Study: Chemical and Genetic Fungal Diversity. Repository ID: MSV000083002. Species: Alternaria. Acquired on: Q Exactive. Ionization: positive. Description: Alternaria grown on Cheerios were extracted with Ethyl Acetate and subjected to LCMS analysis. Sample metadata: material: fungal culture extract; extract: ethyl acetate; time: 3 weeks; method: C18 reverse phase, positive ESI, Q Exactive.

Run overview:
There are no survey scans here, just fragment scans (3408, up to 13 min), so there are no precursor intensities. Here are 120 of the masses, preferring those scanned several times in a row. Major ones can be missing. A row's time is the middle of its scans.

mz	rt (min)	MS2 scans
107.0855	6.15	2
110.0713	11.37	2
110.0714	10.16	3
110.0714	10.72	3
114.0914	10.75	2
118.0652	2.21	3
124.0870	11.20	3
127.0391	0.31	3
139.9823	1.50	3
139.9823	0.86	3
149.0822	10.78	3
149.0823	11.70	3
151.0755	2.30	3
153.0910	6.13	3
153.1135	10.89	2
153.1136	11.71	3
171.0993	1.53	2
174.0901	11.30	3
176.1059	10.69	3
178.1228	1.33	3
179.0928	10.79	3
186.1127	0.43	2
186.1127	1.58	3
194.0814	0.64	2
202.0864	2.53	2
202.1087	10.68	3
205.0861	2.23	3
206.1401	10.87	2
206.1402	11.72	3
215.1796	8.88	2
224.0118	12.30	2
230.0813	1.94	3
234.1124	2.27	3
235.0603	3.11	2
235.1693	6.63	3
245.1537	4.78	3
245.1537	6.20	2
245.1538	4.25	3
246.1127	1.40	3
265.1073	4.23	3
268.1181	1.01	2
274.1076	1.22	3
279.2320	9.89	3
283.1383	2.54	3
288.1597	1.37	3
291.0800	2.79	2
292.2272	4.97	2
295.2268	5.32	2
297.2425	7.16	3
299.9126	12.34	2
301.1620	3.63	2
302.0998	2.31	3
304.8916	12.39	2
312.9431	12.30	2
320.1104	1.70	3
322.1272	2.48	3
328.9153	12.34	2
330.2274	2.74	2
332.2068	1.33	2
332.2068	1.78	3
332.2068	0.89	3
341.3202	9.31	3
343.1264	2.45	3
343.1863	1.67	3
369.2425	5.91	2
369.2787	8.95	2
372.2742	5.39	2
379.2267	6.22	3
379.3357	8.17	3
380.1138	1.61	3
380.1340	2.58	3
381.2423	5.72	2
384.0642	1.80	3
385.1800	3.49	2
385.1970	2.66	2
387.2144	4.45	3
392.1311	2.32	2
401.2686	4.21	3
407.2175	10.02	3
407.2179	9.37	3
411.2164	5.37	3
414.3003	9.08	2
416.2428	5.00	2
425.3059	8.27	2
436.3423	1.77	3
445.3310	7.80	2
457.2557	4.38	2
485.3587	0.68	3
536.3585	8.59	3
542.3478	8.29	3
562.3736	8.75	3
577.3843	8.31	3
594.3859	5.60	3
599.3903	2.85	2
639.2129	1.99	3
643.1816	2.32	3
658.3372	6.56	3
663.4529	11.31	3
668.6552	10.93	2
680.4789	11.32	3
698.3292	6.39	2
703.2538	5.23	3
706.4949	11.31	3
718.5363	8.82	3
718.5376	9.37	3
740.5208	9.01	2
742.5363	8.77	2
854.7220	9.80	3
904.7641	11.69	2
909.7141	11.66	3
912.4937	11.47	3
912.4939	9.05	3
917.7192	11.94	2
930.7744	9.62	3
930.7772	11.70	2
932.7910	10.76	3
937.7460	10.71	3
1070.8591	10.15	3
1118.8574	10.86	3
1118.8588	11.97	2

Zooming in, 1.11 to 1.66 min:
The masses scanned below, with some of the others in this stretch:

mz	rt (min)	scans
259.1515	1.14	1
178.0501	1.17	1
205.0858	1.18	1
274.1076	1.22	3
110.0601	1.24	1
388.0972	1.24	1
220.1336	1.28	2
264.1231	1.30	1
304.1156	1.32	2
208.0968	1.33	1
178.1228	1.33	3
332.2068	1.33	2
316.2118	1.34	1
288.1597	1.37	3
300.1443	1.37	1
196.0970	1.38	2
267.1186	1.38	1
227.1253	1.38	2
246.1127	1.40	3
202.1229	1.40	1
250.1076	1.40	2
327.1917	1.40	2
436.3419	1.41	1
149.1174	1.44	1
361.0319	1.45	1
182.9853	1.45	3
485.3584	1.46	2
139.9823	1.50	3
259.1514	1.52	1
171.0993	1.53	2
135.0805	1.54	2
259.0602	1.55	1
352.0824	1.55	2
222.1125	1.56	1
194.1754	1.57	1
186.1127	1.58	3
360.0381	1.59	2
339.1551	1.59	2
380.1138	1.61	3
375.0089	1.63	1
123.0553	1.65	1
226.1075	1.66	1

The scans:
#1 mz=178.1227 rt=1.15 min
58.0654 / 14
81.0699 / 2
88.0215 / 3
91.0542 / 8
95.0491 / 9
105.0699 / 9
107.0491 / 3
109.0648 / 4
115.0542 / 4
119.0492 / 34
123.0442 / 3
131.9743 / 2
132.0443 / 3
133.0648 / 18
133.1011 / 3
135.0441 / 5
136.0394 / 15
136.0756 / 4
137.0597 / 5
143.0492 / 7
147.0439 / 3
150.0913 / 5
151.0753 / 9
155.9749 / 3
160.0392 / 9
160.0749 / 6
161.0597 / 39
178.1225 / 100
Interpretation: Composition C11H16NO+; not identified further.
Fragment ions: m/z 58.0654 C3H8N+ (loss of C8H8O) | m/z 81.0699 C6H9+ (loss of C5H7NO) | m/z 91.0542 C7H7+ (loss of C4H9NO) | m/z 95.0491 C6H7O+ (loss of C5H9N) | m/z 105.0699 C8H9+ (loss of C3H7NO) | m/z 107.0491 C7H7O+ (loss of C4H9N) | m/z 109.0648 C7H9O+ (loss of C4H7N) | m/z 115.0542 C9H7+ | m/z 119.0492 C8H7O+ (loss of C3H9N) | m/z 133.0648 C9H9O+ (loss of C2H7N) | m/z 133.1011 C10H13+ (loss of CH3NO) | m/z 136.0756 C8H10NO+ (loss of C3H6) | m/z 150.0913 C9H12NO+ (loss of C2H4) | m/z 178.1225 C11H16NO+ (precursor)
Chance of each structure for C11H16NO [M]+: (2-formylphenyl)methyl-trimethylazanium, C[N+](C)(C)Cc1ccccc1C=O: 25% | trimethyl(phenacyl)azanium, C[N+](C)(C)CC(=O)c1ccccc1: 4% | (3-formylphenyl)methyl-trimethylazanium, C[N+](C)(C)Cc1cccc(C=O)c1: 3% | other: 68%

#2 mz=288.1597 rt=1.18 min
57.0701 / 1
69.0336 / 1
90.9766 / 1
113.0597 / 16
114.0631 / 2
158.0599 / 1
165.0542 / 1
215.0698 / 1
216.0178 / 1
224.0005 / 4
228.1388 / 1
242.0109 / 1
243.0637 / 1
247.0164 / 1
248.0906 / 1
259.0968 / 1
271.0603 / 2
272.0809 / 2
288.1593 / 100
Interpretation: Formula candidates: C17H22NO3+, score 0.56. If right, neutral C17H21NO3, [M+H]+. Assuming C17H22NO3+: peaks explained: 228.1388 C15H18NO+, 158.0599 C10H8NO+, 113.0597 C6H9O2+, 69.0336 C4H5O+, 57.0701 C4H9+.

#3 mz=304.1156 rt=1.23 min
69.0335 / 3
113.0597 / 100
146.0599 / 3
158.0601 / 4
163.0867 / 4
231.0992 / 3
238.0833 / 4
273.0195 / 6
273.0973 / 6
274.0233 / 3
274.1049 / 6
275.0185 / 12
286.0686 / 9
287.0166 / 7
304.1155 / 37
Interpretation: Best ion formula, uncertain: C14H19NNaO5+.
Fragment ions: m/z 113.0597 C6H9O2+ (loss of C8H10NNaO3) | m/z 158.0601 C10H8NO+ | m/z 274.1049 C13H17NNaO4+ (loss of CH2O) | m/z 304.1155 C14H19NNaO5+ (precursor)

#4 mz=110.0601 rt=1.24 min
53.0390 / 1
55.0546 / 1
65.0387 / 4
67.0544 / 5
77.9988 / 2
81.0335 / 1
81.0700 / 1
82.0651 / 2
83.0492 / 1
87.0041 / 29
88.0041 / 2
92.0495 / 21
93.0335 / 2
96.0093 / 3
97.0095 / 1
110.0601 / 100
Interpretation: C6H8NO+; most likely C6H7NO as [M+H]+. No structure assigned.

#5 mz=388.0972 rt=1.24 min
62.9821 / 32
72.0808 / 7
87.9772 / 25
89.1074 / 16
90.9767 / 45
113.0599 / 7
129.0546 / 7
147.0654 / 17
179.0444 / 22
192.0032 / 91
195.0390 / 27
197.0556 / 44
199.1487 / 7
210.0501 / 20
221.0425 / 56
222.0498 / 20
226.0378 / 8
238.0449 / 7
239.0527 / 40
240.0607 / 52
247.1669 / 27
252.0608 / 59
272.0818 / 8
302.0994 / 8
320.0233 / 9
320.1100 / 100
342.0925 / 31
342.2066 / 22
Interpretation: Mass differences fit CH2O2 to 342.0925. Fragments with one fitting formula: 147.0654 C6H11O4+, 129.0546 C6H9O3+, 113.0599 C6H9O2+, 89.1074 C4H13N2+, 72.0808 C4H10N+.

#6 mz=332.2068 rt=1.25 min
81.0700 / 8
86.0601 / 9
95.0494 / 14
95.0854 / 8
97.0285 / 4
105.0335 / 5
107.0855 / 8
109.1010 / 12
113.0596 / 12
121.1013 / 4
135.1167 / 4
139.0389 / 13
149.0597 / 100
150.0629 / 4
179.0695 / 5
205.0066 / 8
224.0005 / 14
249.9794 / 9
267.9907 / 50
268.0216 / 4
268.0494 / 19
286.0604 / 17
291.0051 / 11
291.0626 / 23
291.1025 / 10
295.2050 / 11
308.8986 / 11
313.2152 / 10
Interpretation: Best ion formula, uncertain: C16H30NO6+. This scan alone may not settle the call.

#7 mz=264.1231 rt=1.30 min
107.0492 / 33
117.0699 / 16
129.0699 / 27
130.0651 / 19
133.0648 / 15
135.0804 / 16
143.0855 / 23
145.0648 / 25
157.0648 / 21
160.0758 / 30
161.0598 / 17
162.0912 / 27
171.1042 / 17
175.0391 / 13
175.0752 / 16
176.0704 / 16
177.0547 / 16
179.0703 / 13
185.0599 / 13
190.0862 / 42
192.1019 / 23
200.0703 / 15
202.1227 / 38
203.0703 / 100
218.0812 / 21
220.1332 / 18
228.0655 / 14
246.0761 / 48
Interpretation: Best ion formula, uncertain: C14H18NO4+.
Fragment ions: m/z 107.0492 C7H7O+ (loss of C7H11NO3) | m/z 117.0699 C9H9+ (loss of C5H9NO4) | m/z 129.0699 C10H9+ (loss of C4H9NO4) | m/z 130.0651 C9H8N+ (loss of C5H10O4) | m/z 133.0648 C9H9O+ (loss of C5H9NO3) | m/z 135.0804 C9H11O+ (loss of C5H7NO3) | m/z 143.0855 C11H11+ (loss of C3H7NO4) | m/z 145.0648 C10H9O+ (loss of C4H9NO3) | m/z 157.0648 C11H9O+ (loss of C3H9NO3) | m/z 160.0758 C10H10NO+ (loss of C4H8O3) | m/z 161.0598 C10H9O2+ (loss of C4H9NO2) | m/z 162.0912 C10H12NO+ (loss of C4H6O3) | m/z 171.1042 C12H13N+• | m/z 175.0391 C10H7O3+ (loss of C4H11NO) | m/z 175.0752 C11H11O2+ (loss of C3H7NO2) | m/z 176.0704 C10H10NO2+ (loss of C4H8O2) | m/z 177.0547 C10H9O3+ (loss of C4H9NO) | m/z 179.0703 C10H11O3+ (loss of C4H7NO) | m/z 185.0599 C12H9O2+ | m/z 190.0862 C11H12NO2+ (loss of C3H6O2) | m/z 192.1019 C11H14NO2+ (loss of C3H4O2) | m/z 200.0703 C12H10NO2+ | m/z 202.1227 C13H16NO+ (loss of CH2O3) | m/z 203.0703 C12H11O3+ (loss of C2H7NO) | m/z 218.0812 C12H12NO3+ (loss of C2H6O) | m/z 220.1332 C13H18NO2+ (loss of CO2)

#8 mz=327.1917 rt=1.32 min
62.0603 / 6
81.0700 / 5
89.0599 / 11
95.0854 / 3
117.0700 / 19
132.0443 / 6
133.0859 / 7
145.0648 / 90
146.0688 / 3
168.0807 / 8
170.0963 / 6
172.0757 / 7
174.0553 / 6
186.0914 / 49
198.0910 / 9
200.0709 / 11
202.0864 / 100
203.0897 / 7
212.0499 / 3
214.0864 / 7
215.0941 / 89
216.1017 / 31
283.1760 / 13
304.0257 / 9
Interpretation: Probably not a sample metabolite as such: calcium adduct ion, CaC10H31N4O5+.

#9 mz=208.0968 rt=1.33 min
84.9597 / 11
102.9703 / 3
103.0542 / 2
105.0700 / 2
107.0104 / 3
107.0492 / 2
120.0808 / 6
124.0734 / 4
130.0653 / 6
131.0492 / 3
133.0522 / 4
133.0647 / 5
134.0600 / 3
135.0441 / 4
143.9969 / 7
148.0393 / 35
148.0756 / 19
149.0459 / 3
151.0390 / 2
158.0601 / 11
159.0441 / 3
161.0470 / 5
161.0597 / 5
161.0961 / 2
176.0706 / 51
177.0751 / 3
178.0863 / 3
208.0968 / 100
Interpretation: C11H14NO3+; most likely C11H13NO3 as [M+H]+. No structure assigned.
Fragment ions: m/z 103.0542 C8H7+ (loss of C3H7NO3) | m/z 105.0700 C8H9+ (loss of C3H5NO3) | m/z 107.0492 C7H7O+ (loss of C4H7NO2) | m/z 120.0808 C8H10N+ (loss of C3H4O3) | m/z 130.0653 C9H8N+ (loss of C2H6O3) | m/z 131.0492 C9H7O+ (loss of C2H7NO2) | m/z 133.0647 C9H9O+ (loss of C2H5NO2) | m/z 134.0600 C8H8NO+ (loss of C3H6O2) | m/z 135.0441 C8H7O2+ (loss of C3H7NO) | m/z 148.0393 C8H6NO2+ (loss of C3H8O) | m/z 148.0756 C9H10NO+ (loss of C2H4O2) | m/z 151.0390 C8H7O3+ (loss of C3H7N) | m/z 158.0601 C10H8NO+ | m/z 159.0441 C10H7O2+ | m/z 161.0597 C10H9O2+ (loss of CH5NO) | m/z 176.0706 C10H10NO2+ (loss of CH4O) | m/z 178.0863 C10H12NO2+ (loss of CH2O) | m/z 208.0968 C11H14NO3+ (precursor)

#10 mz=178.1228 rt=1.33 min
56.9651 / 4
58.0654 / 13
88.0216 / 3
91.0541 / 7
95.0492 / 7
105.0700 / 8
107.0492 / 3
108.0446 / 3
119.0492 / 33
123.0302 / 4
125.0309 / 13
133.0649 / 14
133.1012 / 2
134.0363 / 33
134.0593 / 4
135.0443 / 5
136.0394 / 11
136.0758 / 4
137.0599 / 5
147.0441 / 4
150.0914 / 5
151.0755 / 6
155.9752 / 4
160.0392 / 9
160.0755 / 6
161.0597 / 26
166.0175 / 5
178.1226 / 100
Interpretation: Composition C11H16NO+; not identified further.

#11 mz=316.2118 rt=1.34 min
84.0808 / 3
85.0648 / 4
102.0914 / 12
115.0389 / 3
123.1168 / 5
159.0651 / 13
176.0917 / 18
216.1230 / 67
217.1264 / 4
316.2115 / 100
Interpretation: Tentatively COC(=O)CCC(=O)OCCN1C(C)(C)CC(O)CC1(C)C (C16H29NO5, [M+H]+).
Fragment ions: m/z 85.0648 C5H9O+ | m/z 102.0914 C5H12NO+ | m/z 115.0389 C5H7O3+ | m/z 123.1168 C9H15+ (loss of C7H15NO5) | m/z 159.0651 C7H11O4+ (loss of C9H19NO) | m/z 176.0917 C7H14NO4+ (loss of C9H16O) | m/z 216.1230 C10H18NO4+ (loss of C6H12O) | m/z 316.2115 C16H30NO5+ (precursor)
Chance of each structure for C16H29NO5 [M+H]+: COC(=O)CCC(=O)OCCN1C(C)(C)CC(O)CC1(C)C: 66% | C=C(CC(=O)OC)OOCCN1C(C)(C)CC(O)CC1(C)C: 6% | COC(=O)CCC(=O)OCCN1C(C)(C)CCC(O)C1(C)C: 3% | other: 25%

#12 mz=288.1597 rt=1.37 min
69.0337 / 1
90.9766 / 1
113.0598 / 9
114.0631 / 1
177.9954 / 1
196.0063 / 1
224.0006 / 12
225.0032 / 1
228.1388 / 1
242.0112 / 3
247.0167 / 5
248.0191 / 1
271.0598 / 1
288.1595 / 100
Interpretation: Fragments with one fitting formula: 113.0598 C6H9O2+, 69.0337 C4H5O+.

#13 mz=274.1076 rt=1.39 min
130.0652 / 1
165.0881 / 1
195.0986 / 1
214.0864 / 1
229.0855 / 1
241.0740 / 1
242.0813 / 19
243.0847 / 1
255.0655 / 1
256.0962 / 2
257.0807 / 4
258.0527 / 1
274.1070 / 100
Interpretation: Composition C15H16NO4+; not identified further.
Fragment ions: m/z 130.0652 C9H8N+ (loss of C6H8O4) | m/z 242.0813 C14H12NO3+ (loss of CH4O) | m/z 256.0962 C15H14NO3+ (loss of H2O) | m/z 257.0807 C15H13O4+ (loss of NH3) | m/z 274.1070 C15H16NO4+ (precursor)

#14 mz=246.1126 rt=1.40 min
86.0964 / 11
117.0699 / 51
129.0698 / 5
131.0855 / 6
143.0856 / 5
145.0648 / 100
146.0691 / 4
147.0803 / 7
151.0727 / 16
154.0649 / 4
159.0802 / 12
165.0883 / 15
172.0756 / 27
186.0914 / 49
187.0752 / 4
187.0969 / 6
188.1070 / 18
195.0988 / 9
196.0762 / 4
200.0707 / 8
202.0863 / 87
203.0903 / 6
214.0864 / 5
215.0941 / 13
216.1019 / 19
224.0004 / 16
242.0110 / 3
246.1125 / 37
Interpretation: Best ion formula, uncertain: C14H16NO3+.
Fragment ions: m/z 117.0699 C9H9+ (loss of C5H7NO3) | m/z 129.0698 C10H9+ (loss of C4H7NO3) | m/z 131.0855 C10H11+ (loss of C4H5NO3) | m/z 143.0856 C11H11+ (loss of C3H5NO3) | m/z 145.0648 C10H9O+ (loss of C4H7NO2) | m/z 147.0803 C10H11O+ (loss of C4H5NO2) | m/z 159.0802 C11H11O+ (loss of C3H5NO2) | m/z 172.0756 C11H10NO+ (loss of C3H6O2) | m/z 186.0914 C12H12NO+ (loss of C2H4O2) | m/z 187.0752 C12H11O2+ (loss of C2H5NO) | m/z 188.1070 C12H14NO+ (loss of C2H2O2) | m/z 200.0707 C12H10NO2+ (loss of C2H6O) | m/z 202.0863 C12H12NO2+ (loss of C2H4O) | m/z 214.0864 C13H12NO2+ (loss of CH4O) | m/z 215.0941 C13H13NO2+• | m/z 216.1019 C13H14NO2+ (loss of CH2O) | m/z 246.1125 C14H16NO3+ (precursor)

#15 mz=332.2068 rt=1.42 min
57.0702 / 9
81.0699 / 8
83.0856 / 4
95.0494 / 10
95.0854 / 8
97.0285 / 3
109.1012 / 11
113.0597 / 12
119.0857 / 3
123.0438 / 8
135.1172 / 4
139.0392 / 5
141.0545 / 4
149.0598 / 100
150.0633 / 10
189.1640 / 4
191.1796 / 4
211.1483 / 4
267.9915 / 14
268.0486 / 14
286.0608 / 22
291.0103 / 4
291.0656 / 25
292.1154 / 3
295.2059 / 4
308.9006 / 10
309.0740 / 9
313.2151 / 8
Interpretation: C16H30NO6+; most likely C16H26O6 as [M+NH4]+. No structure assigned. This scan alone may not settle the call.
Fragment ions: m/z 57.0702 C4H9+ | m/z 81.0699 C6H9+ | m/z 83.0856 C6H11+ | m/z 95.0494 C6H7O+ | m/z 95.0854 C7H11+ | m/z 109.1012 C8H13+ | m/z 113.0597 C6H9O2+ | m/z 123.0438 C7H7O2+ | m/z 135.1172 C10H15+ (loss of C6H15NO6) | m/z 139.0392 C7H7O3+ | m/z 149.0598 C9H9O2+ | m/z 191.1796 C14H23+ (loss of C2H7NO6)

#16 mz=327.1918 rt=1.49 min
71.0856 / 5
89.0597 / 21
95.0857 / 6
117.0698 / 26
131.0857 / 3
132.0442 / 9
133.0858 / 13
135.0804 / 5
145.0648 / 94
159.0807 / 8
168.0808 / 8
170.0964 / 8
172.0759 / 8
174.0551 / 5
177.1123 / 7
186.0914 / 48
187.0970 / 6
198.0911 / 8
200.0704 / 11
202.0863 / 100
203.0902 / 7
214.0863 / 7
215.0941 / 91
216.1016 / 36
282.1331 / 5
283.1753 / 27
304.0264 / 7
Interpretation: Probably not a sample metabolite as such: calcium adduct ion, CaC10H31N4O5+.

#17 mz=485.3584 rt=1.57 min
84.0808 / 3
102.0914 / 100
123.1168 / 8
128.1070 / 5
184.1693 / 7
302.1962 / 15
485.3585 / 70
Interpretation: [M+H]+ of C26H48N2O6, probably CC1(C)CC(OC(=O)CCC(=O)OC2CC(C)(C)N(CCO)C(C)(C)C2)CC(C)(C)N1CCO. Class: Piperidines.
Fragment ions: m/z 102.0914 C5H12NO+ | m/z 123.1168 C9H15+ | m/z 128.1070 C7H14NO+ | m/z 184.1693 C11H22NO+ | m/z 302.1962 C15H28NO5+ (loss of C11H21NO) | m/z 485.3585 C26H49N2O6+ (precursor)
Chance of each structure for C26H48N2O6 [M+H]+: CC1(C)CC(OC(=O)CCC(=O)OC2CC(C)(C)N(CCO)C(C)(C)C2)CC(C)(C)N1CCO: 72% | CCON1C(C)(C)CC(OC(=O)CCC(=O)OC2CC(C)(C)N(OCC)C(C)(C)C2)CC1(C)C: 4% | other: 24%

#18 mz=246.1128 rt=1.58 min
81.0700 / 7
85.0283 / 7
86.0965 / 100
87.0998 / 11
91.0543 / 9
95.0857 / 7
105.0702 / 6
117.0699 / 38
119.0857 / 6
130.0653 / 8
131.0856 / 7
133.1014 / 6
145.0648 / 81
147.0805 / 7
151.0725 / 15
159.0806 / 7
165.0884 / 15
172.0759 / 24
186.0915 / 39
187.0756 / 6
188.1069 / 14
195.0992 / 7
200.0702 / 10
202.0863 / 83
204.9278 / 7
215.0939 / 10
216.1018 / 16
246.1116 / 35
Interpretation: Best ion formula, uncertain: C14H16NO3+.
Fragment ions: m/z 81.0700 C6H9+ (loss of C8H7NO3) | m/z 85.0283 C4H5O2+ (loss of C10H11NO) | m/z 91.0543 C7H7+ (loss of C7H9NO3) | m/z 95.0857 C7H11+ (loss of C7H5NO3) | m/z 105.0702 C8H9+ (loss of C6H7NO3) | m/z 117.0699 C9H9+ (loss of C5H7NO3) | m/z 119.0857 C9H11+ (loss of C5H5NO3) | m/z 130.0653 C9H8N+ (loss of C5H8O3) | m/z 131.0856 C10H11+ (loss of C4H5NO3) | m/z 133.1014 C10H13+ (loss of C4H3NO3) | m/z 145.0648 C10H9O+ (loss of C4H7NO2) | m/z 147.0805 C10H11O+ (loss of C4H5NO2) | m/z 159.0806 C11H11O+ (loss of C3H5NO2) | m/z 172.0759 C11H10NO+ (loss of C3H6O2) | m/z 186.0915 C12H12NO+ (loss of C2H4O2) | m/z 187.0756 C12H11O2+ (loss of C2H5NO) | m/z 188.1069 C12H14NO+ (loss of C2H2O2) | m/z 200.0702 C12H10NO2+ (loss of C2H6O) | m/z 202.0863 C12H12NO2+ (loss of C2H4O) | m/z 216.1018 C13H14NO2+ (loss of CH2O) | m/z 246.1116 C14H16NO3+ (precursor)

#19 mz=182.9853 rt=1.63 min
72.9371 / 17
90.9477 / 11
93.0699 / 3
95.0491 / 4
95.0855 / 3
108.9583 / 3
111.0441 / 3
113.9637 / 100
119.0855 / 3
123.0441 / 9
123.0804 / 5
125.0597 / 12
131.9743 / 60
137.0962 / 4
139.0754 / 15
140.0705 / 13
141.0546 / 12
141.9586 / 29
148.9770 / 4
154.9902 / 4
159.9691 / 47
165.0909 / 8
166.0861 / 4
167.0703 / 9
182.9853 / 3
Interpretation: Probably not a sample metabolite as such: iron adduct ion, FeC5H7N2O2+. This scan alone may not settle the call.

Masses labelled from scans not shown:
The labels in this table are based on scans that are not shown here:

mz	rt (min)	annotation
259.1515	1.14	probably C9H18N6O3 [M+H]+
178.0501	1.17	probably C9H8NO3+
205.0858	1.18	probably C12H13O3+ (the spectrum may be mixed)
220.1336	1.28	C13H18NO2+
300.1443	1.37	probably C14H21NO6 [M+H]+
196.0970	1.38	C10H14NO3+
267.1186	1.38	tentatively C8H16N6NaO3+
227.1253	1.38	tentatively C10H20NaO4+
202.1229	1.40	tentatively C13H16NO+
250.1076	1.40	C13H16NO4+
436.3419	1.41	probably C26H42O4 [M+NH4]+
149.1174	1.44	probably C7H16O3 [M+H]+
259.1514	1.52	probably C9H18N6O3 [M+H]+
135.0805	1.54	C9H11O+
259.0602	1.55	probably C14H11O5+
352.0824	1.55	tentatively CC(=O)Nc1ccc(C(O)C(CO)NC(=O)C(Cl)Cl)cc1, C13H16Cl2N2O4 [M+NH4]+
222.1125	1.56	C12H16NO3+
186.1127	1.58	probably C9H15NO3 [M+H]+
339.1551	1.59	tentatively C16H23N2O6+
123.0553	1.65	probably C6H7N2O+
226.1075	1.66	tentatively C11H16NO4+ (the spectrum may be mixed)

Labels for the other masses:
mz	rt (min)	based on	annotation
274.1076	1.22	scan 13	C15H16NO4+
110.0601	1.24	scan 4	probably C6H7NO [M+H]+
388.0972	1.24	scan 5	unknown
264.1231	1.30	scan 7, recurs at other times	tentatively C14H18NO4+ (perhaps background, or a peak's tail)
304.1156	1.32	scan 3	tentatively C14H19NNaO5+
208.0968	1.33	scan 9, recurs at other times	probably C11H13NO3 [M+H]+ (perhaps background, or a peak's tail)
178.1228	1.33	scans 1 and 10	C11H16NO+
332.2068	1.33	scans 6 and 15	probably C16H26O6 [M+NH4]+
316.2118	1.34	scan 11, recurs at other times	tentatively COC(=O)CCC(=O)OCCN1C(C)(C)CC(O)CC1(C)C, C16H29NO5 [M+H]+, usually a lab contaminant (perhaps background, or a peak's tail)
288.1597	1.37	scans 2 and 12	unknown
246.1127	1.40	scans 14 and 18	tentatively C14H16NO3+
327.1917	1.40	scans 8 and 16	probably a calcium adduct ion
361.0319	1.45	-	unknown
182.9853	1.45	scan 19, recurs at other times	probably an iron adduct ion (perhaps background, or a peak's tail)
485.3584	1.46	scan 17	likely CC1(C)CC(OC(=O)CCC(=O)OC2CC(C)(C)N(CCO)C(C)(C)C2)CC(C)(C)N1CCO, C26H48N2O6 [M+H]+, usually a lab contaminant
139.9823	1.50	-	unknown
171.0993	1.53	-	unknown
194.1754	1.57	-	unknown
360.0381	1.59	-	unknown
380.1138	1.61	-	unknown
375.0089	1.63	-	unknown